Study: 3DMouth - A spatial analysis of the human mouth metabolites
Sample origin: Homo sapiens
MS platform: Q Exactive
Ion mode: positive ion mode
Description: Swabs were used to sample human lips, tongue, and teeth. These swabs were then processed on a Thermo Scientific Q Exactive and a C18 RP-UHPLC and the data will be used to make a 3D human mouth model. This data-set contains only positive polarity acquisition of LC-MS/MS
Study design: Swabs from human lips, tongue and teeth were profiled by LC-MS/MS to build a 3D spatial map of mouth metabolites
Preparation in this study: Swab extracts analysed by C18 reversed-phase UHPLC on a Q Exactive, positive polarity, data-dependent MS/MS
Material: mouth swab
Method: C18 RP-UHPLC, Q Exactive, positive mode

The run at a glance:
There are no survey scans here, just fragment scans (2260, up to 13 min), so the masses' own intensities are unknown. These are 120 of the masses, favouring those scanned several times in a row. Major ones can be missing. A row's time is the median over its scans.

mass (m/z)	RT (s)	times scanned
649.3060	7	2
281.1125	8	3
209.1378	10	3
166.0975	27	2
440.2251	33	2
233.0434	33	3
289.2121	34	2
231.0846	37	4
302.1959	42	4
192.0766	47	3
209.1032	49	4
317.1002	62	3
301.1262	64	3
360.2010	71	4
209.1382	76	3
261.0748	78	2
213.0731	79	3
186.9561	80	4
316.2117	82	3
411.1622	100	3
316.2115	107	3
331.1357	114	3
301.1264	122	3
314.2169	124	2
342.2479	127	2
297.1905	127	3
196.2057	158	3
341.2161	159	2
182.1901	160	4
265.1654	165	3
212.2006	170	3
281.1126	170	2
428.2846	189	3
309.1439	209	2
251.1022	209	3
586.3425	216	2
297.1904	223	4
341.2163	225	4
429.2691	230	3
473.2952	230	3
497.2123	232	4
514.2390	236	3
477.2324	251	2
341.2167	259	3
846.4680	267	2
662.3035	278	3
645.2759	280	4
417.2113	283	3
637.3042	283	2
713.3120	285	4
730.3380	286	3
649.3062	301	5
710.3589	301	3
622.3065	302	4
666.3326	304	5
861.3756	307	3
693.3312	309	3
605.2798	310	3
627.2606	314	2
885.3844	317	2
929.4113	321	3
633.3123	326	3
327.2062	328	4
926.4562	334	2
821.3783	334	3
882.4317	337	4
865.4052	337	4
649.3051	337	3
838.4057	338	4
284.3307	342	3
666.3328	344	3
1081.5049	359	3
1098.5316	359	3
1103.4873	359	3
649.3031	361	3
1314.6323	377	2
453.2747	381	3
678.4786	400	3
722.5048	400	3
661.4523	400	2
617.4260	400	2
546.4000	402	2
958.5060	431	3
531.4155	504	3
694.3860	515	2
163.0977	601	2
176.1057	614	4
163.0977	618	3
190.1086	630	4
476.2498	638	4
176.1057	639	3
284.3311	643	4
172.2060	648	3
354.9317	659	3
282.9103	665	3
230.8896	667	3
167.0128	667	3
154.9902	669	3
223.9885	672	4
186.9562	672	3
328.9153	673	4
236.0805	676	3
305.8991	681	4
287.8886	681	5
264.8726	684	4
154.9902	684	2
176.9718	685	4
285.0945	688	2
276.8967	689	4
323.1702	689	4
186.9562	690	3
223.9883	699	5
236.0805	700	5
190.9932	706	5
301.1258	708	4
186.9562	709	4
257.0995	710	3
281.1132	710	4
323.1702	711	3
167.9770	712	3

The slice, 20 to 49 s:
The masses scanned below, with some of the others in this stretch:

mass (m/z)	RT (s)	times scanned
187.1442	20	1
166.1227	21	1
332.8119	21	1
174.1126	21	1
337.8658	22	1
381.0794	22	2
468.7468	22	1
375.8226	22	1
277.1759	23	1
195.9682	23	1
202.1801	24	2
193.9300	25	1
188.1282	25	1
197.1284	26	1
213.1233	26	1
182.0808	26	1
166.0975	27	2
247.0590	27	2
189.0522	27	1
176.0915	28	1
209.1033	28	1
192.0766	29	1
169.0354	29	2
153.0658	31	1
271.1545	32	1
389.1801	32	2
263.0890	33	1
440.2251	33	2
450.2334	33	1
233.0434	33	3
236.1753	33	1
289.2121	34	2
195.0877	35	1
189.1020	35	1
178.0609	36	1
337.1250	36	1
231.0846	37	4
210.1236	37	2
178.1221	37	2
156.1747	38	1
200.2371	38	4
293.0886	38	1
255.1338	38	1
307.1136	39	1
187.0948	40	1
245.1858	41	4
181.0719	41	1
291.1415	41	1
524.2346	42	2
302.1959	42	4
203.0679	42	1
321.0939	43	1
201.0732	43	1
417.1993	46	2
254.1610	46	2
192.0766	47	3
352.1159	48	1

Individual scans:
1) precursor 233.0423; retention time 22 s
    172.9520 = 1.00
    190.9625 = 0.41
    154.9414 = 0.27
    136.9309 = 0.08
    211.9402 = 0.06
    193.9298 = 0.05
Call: Reads as inorganic or metal-containing ion.

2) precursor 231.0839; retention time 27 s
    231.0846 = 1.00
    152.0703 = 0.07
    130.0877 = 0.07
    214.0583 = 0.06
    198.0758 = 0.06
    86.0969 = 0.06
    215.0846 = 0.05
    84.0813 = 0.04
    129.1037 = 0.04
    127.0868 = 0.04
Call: Best ion formula, uncertain: C9H12N4NaO2+. This ion alone may not settle the call.

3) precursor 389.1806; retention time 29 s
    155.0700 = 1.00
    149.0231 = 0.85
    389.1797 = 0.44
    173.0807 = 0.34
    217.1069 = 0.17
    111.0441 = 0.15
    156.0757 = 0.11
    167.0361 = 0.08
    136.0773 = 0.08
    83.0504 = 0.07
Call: Tentatively 1,4,7,14,17-pentaoxacyclotricosane-8,13,18,23-tetrone, O=C1CCCCC(=O)OCCOC(=O)CCCCC(=O)OCCOCCO1 (C18H28O9, [M+H]+).
Peak formulas, by exact mass:
  83.0504 = C5H7O+
  111.0441 = C6H7O2+
  149.0231 = C8H5O3+
  173.0807 = C8H13O4+
  217.1069 = C10H17O5+ loss of C8H12O4
  389.1797 = precursor
Candidates for C18H28O9 [M+H]+, with the chance of each:
  1,4,7,14,17-pentaoxacyclotricosane-8,13,18,23-tetrone, O=C1CCCCC(=O)OCCOC(=O)CCCCC(=O)OCCOCCO1, p=0.64
  none of these, p=0.36

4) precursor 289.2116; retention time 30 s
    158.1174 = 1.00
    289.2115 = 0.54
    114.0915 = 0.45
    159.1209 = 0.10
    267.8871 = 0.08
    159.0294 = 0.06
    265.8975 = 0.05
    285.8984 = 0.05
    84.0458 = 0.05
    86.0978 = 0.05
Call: Ion C14H29N2O4+, likely [M+H]+ of C14H28N2O4; structure open. This scan alone may not settle the call.
Peak formulas, by exact mass:
  84.0458 = C4H6NO+
  86.0978 = C5H12N+
  114.0915 = C6H12NO+ loss of C8H17NO3
  158.1174 = C8H16NO2+ loss of C6H13NO2
  289.2115 = precursor

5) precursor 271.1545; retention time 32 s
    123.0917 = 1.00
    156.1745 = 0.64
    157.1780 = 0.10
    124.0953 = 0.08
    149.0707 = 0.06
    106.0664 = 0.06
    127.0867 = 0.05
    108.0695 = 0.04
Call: Best ion formula, uncertain: C15H19N4O+.
Peak formulas, by exact mass:
  106.0664 = C7H8N+ loss of C8H11N3O
  123.0917 = C7H11N2+ loss of C8H8N2O
  127.0867 = C6H11N2O+ loss of C9H8N2
  149.0707 = C8H9N2O+ loss of C7H10N2
Candidates for C15H18N4O [M+H]+, with the chance of each:
  1,3-bis(5-amino-2-methylphenyl)urea, Cc1ccc(N)cc1NC(=O)Nc1cc(N)ccc1C, p=0.45
  1,3-bis(3-amino-4-methylphenyl)urea, Cc1ccc(NC(=O)Nc2ccc(C)c(N)c2)cc1N, p=0.05
  1,3-bis(3-amino-2-methylphenyl)urea, Cc1c(N)cccc1NC(=O)Nc1cccc(N)c1C, p=0.03
  none of these, p=0.47

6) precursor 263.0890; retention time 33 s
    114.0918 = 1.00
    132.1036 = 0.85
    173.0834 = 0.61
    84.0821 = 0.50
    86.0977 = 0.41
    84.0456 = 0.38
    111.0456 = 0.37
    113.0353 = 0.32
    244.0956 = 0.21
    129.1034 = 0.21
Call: Small ions: 129.1034 C6H13N2O+, 84.0456 C4H6NO+. Commonly read as 84.0456 (glutamate or glutamine fragment), though other structures fit. No formula scored well. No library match.

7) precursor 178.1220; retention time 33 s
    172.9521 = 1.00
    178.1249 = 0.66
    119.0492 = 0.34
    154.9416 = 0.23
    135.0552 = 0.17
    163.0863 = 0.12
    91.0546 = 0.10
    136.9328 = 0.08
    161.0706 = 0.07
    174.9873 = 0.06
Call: Losses from the precursor: C3H9N to 119.0492. Small ions: 91.0546 C7H7+. No formula scored well. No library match.

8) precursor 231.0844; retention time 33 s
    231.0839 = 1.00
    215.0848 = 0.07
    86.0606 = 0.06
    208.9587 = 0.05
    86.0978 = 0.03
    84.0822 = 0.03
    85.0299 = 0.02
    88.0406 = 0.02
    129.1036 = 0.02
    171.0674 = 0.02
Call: Best ion formula, uncertain: C9H12N4NaO2+. This scan alone may not settle the call.

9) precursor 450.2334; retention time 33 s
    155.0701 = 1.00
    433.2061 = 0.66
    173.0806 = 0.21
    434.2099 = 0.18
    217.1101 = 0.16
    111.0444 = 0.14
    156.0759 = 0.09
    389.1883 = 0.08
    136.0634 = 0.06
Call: [M+NH4]+ of C20H32O10, probably 1,4,7,14,17,20-hexaoxacyclohexacosane-8,13,21,26-tetrone, O=C1CCCCC(=O)OCCOCCOC(=O)CCCCC(=O)OCCOCCO1. Class: Carboxylic acids and derivatives.
Peak formulas, by exact mass:
  111.0444 = C6H7O2+
  173.0806 = C8H13O4+
  217.1101 = C13H15NO2+•
  433.2061 = C20H33O10+ loss of NH3
Candidates for C20H32O10 [M+NH4]+, with the chance of each:
  1,4,7,14,17,20-hexaoxacyclohexacosane-8,13,21,26-tetrone, O=C1CCCCC(=O)OCCOCCOC(=O)CCCCC(=O)OCCOCCO1, p=0.73
  none of these, p=0.27

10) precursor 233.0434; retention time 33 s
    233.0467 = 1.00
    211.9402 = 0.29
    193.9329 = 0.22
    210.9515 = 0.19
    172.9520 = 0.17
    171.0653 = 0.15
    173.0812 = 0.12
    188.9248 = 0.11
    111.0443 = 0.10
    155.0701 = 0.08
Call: Reads as inorganic or metal-containing ion. This scan alone may not settle the call.

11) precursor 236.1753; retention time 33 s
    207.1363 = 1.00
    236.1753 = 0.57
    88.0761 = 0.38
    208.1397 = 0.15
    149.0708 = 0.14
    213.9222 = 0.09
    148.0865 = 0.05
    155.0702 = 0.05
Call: Formula candidates: C13H22N3O+, score 0.68. Top candidate: [M+H]+ of C13H21N3O. Assuming C13H22N3O+: fragments: 149.0708 C8H9N2O+, 148.0865 C8H10N3+, 88.0761 C4H10NO+. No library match.

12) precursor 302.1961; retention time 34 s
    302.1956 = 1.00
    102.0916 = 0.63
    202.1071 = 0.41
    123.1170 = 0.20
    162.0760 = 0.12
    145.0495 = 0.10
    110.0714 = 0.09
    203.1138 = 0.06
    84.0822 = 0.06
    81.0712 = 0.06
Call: Best ion formula, uncertain: C15H28NO5+. This scan alone may not settle the call.
Peak formulas, by exact mass:
  81.0712 = C6H9+
  84.0822 = C5H10N+
  102.0916 = C5H12NO+
  123.1170 = C9H15+ loss of C6H13NO5
  145.0495 = C6H9O4+ loss of C9H19NO
  162.0760 = C6H12NO4+ loss of C9H16O
  202.1071 = C9H16NO4+ loss of C6H12O
  302.1956 = precursor
Candidates for C15H27NO5 [M+H]+, with the chance of each:
  CC1(C)CC(O)CC(C)(C)N1CCOC(=O)CCC(=O)O, p=0.38
  none of these, p=0.62

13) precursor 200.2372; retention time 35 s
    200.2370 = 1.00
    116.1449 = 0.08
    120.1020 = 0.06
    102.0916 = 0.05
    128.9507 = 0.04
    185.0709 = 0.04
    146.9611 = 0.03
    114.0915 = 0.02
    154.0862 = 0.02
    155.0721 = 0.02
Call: The ion is C13H30N+.

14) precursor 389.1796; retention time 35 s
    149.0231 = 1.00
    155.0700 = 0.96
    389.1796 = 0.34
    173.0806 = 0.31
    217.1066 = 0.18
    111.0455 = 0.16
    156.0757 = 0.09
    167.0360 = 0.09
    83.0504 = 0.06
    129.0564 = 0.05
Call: Tentatively 1,4,7,14,17-pentaoxacyclotricosane-8,13,18,23-tetrone, O=C1CCCCC(=O)OCCOC(=O)CCCCC(=O)OCCOCCO1 (C18H28O9, [M+H]+).
Peak formulas, by exact mass:
  83.0504 = C5H7O+
  111.0455 = C6H7O2+
  149.0231 = C8H5O3+
  173.0806 = C8H13O4+
  217.1066 = C10H17O5+ loss of C8H12O4
  389.1796 = precursor
Candidates for C18H28O9 [M+H]+, with the chance of each:
  1,4,7,14,17-pentaoxacyclotricosane-8,13,18,23-tetrone, O=C1CCCCC(=O)OCCOC(=O)CCCCC(=O)OCCOCCO1, p=0.65
  none of these, p=0.35

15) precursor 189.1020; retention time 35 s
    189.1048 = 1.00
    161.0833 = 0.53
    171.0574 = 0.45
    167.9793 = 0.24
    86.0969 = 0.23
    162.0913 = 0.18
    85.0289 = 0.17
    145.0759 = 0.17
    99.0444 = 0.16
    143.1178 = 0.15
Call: Losses from the precursor: HCN to 162.0913. Small ions: 145.0759 C9H9N2+, 86.0969 C5H12N+. Commonly read as 86.0969 (leucine or isoleucine immonium), though other structures fit. No formula scored well. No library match.

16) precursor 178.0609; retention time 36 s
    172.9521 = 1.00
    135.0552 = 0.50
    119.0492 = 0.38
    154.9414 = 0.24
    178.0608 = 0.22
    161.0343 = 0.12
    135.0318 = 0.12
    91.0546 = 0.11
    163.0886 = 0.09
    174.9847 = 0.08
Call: The ion is C8H8N3O2+.

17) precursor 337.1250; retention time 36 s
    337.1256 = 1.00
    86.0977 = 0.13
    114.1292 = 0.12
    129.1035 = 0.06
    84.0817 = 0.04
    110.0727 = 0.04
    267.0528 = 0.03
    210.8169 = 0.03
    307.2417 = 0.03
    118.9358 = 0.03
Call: Small ions: 129.1035 C6H13N2O+, 86.0977 C5H12N+, 84.0817 C5H10N+. Commonly read as 86.0977 (leucine or isoleucine immonium), 84.0817 (lysine or pipecolate immonium), though other structures fit. No formula scored well. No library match.

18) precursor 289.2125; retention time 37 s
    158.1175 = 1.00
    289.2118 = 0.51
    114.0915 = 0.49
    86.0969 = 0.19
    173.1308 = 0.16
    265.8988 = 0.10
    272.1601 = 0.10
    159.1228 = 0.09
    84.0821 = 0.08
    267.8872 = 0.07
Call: Ion C14H29N2O4+, likely [M+H]+ of C14H28N2O4; structure open. This scan alone may not settle the call.
Peak formulas, by exact mass:
  84.0821 = C5H10N+
  86.0969 = C5H12N+
  114.0915 = C6H12NO+ loss of C8H17NO3
  158.1175 = C8H16NO2+ loss of C6H13NO2
  289.2118 = precursor

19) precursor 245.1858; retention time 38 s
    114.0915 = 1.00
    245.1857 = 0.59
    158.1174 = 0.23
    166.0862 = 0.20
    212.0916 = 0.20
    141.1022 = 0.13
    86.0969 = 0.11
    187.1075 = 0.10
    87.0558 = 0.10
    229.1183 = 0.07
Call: Ion C12H25N2O3+, likely [M+H]+ of C12H24N2O3; structure open.
Peak formulas, by exact mass:
  86.0969 = C5H12N+ loss of C7H13NO3
  87.0558 = C3H7N2O+ loss of C9H18O2
  114.0915 = C6H12NO+ loss of C6H13NO2
  141.1022 = C7H13N2O+ loss of C5H12O2
  158.1174 = C8H16NO2+ loss of C4H9NO
  187.1075 = C8H15N2O3+ loss of C4H10
  245.1857 = precursor

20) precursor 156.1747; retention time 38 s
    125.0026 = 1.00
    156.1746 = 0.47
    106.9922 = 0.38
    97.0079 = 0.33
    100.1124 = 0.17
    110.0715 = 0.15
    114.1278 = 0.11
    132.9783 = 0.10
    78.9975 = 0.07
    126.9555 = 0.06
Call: The ion is C10H22N+. Much of the strong signal is not assigned to this ion.

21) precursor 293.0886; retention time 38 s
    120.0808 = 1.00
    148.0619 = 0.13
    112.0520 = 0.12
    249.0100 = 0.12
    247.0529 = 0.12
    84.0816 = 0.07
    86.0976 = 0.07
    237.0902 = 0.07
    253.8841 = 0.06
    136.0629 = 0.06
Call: Best ion formula, uncertain: C12H18KN2O4+. This ion alone may not settle the call.
Peak formulas, by exact mass:
  84.0816 = C5H10N+
  86.0976 = C5H12N+
  112.0520 = C4H11KN+ loss of C8H7NO4
  120.0808 = C8H10N+ loss of C4H8KNO4
  148.0619 = C5H10NO4+ loss of C7H8KN
  237.0902 = C11H18KO3+ loss of CN2O

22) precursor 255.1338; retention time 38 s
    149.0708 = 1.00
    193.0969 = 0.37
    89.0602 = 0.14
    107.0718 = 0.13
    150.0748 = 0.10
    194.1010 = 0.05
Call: Tentatively Cc1ccc(NC(=O)OCCOCCO)cc1N or a related isomer (C12H18N2O4, [M+H]+).
Peak formulas, by exact mass:
  89.0602 = C4H9O2+ loss of C8H10N2O2
  149.0708 = C8H9N2O+ loss of C4H10O3
  193.0969 = C10H13N2O2+ loss of C2H6O2
Candidates for C12H18N2O4 [M+H]+, with the chance of each:
  Cc1ccc(NC(=O)OCCOCCO)cc1N, p=0.39
  Cc1ccc(N)cc1NC(=O)OCCOCCO, p=0.21
  Cc1c(N)cccc1NC(=O)OCCOCCO, p=0.15
  none of these, p=0.25

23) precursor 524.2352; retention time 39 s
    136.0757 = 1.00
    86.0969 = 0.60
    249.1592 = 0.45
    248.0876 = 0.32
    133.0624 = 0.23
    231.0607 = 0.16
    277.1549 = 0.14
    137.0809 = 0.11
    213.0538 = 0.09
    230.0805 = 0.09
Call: Ion C23H34N5O9+, likely [M+H]+ of C23H33N5O9; structure open.
Peak formulas, by exact mass:
  86.0969 = C5H12N+
  136.0757 = C8H10NO+
  231.0607 = C8H11N2O6+
  248.0876 = C8H14N3O6+
  249.1592 = C14H21N2O2+
  277.1549 = C15H21N2O3+
Candidates for C23H33N5O9 [M+H]+, with the chance of each:
  CCC(C)C(N)C(=O)NC(Cc1ccc(O)cc1)C(=O)NC(CC(=O)O)C(=O)NC(CC(N)=O)C(=O)O (in silico), p=0.07
  CC(C)CC(N)C(=O)NC(Cc1ccc(O)cc1)C(=O)NC(CC(=O)O)C(=O)NC(CC(N)=O)C(=O)O (in silico), p=0.06
  none of these, p=0.87

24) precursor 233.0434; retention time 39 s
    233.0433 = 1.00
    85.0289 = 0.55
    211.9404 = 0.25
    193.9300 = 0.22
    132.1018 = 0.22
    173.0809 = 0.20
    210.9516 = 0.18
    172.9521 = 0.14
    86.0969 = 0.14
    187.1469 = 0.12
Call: Small ions: 85.0289 C4H5O2+. No formula scored well. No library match.

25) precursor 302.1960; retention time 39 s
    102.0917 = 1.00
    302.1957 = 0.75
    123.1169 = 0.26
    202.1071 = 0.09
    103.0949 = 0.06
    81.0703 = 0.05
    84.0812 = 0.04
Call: Tentatively CC1(C)CC(OC(=O)CCC(=O)O)CC(C)(C)N1CCO (C15H27NO5, [M+H]+).
Peak formulas, by exact mass:
  81.0703 = C6H9+
  84.0812 = C5H10N+
  102.0917 = C5H12NO+
  123.1169 = C9H15+ loss of C6H13NO5
  202.1071 = C9H16NO4+ loss of C6H12O
  302.1957 = precursor
Candidates for C15H27NO5 [M+H]+, with the chance of each:
  CC1(C)CC(OC(=O)CCC(=O)O)CC(C)(C)N1CCO, p=0.66
  CC1(C)CC(O)CC(C)(C)N1CCOC(=O)CCC(=O)O, p=0.05
  CCON1C(C)(C)CC(OC(=O)CCC(=O)O)CC1(C)C, p=0.04
  CC(O)N1C(C)(C)CC(OC(=O)CCC(=O)O)CC1(C)C, p=0.03
  none of these, p=0.22

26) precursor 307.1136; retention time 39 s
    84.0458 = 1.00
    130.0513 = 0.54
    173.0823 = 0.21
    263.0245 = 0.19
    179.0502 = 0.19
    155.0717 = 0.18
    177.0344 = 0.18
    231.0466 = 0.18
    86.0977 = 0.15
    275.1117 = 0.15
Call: Small ions: 86.0977 C5H12N+, 84.0458 C4H6NO+. Commonly read as 86.0977 (leucine or isoleucine immonium), 84.0458 (glutamate or glutamine fragment), though other structures fit. No formula scored well. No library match.

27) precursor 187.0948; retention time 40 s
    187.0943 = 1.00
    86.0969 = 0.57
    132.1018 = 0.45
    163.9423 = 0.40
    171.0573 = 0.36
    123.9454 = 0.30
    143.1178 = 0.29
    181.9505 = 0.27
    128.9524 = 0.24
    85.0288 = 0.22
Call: Reads as inorganic or metal-containing ion. This scan alone may not settle the call.

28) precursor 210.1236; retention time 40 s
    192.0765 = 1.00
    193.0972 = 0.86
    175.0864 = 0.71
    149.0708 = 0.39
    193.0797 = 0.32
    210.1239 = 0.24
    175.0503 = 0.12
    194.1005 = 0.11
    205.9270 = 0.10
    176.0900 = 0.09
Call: Ion C10H16N3O2+, likely [M+H]+ of C10H15N3O2; structure open. Class: Benzene and substituted derivatives.
Peak formulas, by exact mass:
  149.0708 = C8H9N2O+ loss of C2H7NO
  175.0864 = C10H11N2O+ loss of H2O + NH3
  193.0972 = C10H13N2O2+ loss of NH3
  210.1239 = precursor

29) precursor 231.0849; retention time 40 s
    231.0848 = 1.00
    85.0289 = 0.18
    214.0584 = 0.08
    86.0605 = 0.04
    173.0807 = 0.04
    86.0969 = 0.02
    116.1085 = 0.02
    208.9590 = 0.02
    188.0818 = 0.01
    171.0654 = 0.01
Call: Ion C9H12N4NaO2+, likely [M+Na]+ of C9H12N4O2; structure open. This scan alone may not settle the call.
Peak formulas, by exact mass:
  85.0289 = C4H5O2+ loss of C5H7N4Na
  86.0605 = C4H8NO+ loss of C5H4N3NaO
  171.0654 = C7H8N4Na+ loss of C2H4O2
  173.0807 = C7H10N4Na+ loss of C2H2O2
  214.0584 = C9H9N3NaO2+ loss of NH3
  231.0848 = precursor

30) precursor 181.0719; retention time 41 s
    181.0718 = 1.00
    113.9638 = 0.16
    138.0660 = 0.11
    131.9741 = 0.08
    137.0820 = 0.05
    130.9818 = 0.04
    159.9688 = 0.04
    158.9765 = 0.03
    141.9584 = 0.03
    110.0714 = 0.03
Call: The ion is C7H9N4O2+.

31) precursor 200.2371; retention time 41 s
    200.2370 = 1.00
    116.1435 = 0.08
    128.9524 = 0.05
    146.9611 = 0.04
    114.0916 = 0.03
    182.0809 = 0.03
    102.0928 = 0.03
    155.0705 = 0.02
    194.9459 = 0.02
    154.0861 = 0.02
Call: The ion is C13H30N+. This scan alone may not settle the call.

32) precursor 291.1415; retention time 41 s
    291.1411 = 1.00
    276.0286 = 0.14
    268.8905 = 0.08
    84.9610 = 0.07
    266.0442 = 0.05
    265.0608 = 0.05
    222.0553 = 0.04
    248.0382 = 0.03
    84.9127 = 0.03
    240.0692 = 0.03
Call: No formula scored well. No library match.

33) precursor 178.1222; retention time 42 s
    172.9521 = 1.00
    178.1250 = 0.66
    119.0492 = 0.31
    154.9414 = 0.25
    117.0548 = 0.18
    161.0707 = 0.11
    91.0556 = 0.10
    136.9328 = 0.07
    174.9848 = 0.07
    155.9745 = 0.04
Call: Losses from the precursor: C3H9N to 119.0492. Small ions: 91.0556 C7H7+. No formula scored well. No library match.

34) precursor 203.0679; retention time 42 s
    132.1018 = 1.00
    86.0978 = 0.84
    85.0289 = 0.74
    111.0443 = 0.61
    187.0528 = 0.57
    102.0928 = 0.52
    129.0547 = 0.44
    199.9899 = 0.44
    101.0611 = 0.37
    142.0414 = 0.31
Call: Small ions: 101.0611 C5H9O2+, 85.0289 C4H5O2+. No formula scored well. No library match.

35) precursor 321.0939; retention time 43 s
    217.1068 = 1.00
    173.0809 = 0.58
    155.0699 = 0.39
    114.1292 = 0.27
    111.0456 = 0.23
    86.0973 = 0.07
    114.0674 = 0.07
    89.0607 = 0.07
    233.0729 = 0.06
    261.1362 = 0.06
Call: Small ions: 89.0607 C4H9O2+, 86.0973 C5H12N+. No formula scored well. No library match.

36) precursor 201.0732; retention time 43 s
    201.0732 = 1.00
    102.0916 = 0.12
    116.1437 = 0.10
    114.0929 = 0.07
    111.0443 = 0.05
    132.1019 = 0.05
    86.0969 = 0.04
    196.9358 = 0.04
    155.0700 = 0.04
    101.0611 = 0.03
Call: Small ions: 101.0611 C5H9O2+. No formula scored well. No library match.

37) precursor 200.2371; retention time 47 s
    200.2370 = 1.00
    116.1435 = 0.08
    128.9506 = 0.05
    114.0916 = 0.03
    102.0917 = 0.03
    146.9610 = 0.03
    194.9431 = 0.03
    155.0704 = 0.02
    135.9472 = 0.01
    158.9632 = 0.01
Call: The ion is C13H30N+.

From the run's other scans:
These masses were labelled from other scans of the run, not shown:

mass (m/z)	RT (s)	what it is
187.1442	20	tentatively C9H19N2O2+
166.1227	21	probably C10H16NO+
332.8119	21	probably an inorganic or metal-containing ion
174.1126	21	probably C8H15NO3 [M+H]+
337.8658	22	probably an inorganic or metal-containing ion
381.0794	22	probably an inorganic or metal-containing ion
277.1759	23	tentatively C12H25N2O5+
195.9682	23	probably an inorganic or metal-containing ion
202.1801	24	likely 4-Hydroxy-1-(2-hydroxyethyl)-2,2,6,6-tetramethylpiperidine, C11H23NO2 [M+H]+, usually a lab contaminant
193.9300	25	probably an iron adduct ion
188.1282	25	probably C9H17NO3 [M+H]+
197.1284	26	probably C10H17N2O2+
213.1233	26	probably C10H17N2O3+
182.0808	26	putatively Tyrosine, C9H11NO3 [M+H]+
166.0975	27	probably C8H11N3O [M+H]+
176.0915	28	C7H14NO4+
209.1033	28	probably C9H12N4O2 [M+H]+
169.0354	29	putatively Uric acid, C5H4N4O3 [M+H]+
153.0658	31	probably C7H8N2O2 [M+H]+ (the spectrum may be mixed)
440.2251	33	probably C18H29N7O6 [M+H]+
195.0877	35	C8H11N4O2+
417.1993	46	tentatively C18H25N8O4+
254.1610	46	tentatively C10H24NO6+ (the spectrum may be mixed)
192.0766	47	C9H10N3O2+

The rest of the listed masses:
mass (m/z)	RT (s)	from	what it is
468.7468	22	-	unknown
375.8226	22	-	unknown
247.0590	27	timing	probably [M+K]+ of the molecule that gives 209.1033 (C9H12N4O2)
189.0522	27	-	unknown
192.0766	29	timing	probably [M+H-NH3]+ of the molecule that gives 209.1033 (C9H12N4O2)
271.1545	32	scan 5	tentatively C15H19N4O+
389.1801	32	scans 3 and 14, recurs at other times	tentatively 1,4,7,14,17-pentaoxacyclotricosane-8,13,18,23-tetrone, C18H28O9 [M+H]+, usually a lab contaminant (perhaps background, or a peak's tail)
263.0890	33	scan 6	unknown
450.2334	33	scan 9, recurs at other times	likely 1,4,7,14,17,20-hexaoxacyclohexacosane-8,13,21,26-tetrone, C20H32O10 [M+NH4]+, usually a lab contaminant (perhaps background, or a peak's tail)
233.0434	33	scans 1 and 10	probably an inorganic or metal-containing ion
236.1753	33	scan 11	unknown
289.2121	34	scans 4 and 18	probably C14H28N2O4 [M+H]+
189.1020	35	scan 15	unknown
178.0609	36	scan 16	probably C8H8N3O2+
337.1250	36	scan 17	unknown
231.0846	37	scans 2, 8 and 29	probably C9H12N4O2 [M+Na]+
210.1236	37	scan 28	probably C10H15N3O2 [M+H]+
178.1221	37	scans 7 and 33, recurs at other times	unknown (perhaps background, or a peak's tail)
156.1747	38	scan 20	probably C10H22N+ (the spectrum may be mixed)
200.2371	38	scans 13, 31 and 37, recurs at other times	probably C13H30N+ (perhaps background, or a peak's tail)
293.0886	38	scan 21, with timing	probably [M+K]+ of the molecule that gives 255.1338 (tentatively Cc1ccc(NC(=O)OCCOCCO)cc1N or an isomer)
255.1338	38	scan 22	tentatively Cc1ccc(NC(=O)OCCOCCO)cc1N or an isomer, C12H18N2O4 [M+H]+
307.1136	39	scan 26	unknown
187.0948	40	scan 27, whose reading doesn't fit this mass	unknown
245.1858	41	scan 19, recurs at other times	probably C12H24N2O3 [M+H]+ (perhaps background, or a peak's tail)
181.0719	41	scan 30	probably C7H9N4O2+
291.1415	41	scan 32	unknown
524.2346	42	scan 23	probably C23H33N5O9 [M+H]+
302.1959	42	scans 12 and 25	tentatively CC1(C)CC(OC(=O)CCC(=O)O)CC(C)(C)N1CCO, C15H27NO5 [M+H]+, usually a lab contaminant
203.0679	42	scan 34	unknown
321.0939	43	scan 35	unknown
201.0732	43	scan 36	unknown
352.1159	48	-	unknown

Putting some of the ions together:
- At 28 s, 3 masses probably come from one molecule, C9H12N4O2: 209.1033 [M+H]+, 247.0590 [M+K]+ and 192.0766 [M+H-NH3]+.
- At 38 s, 2 masses probably come from one molecule, tentatively Cc1ccc(NC(=O)OCCOCCO)cc1N or an isomer (C12H18N2O4): 255.1338 [M+H]+ and 293.0886 [M+K]+.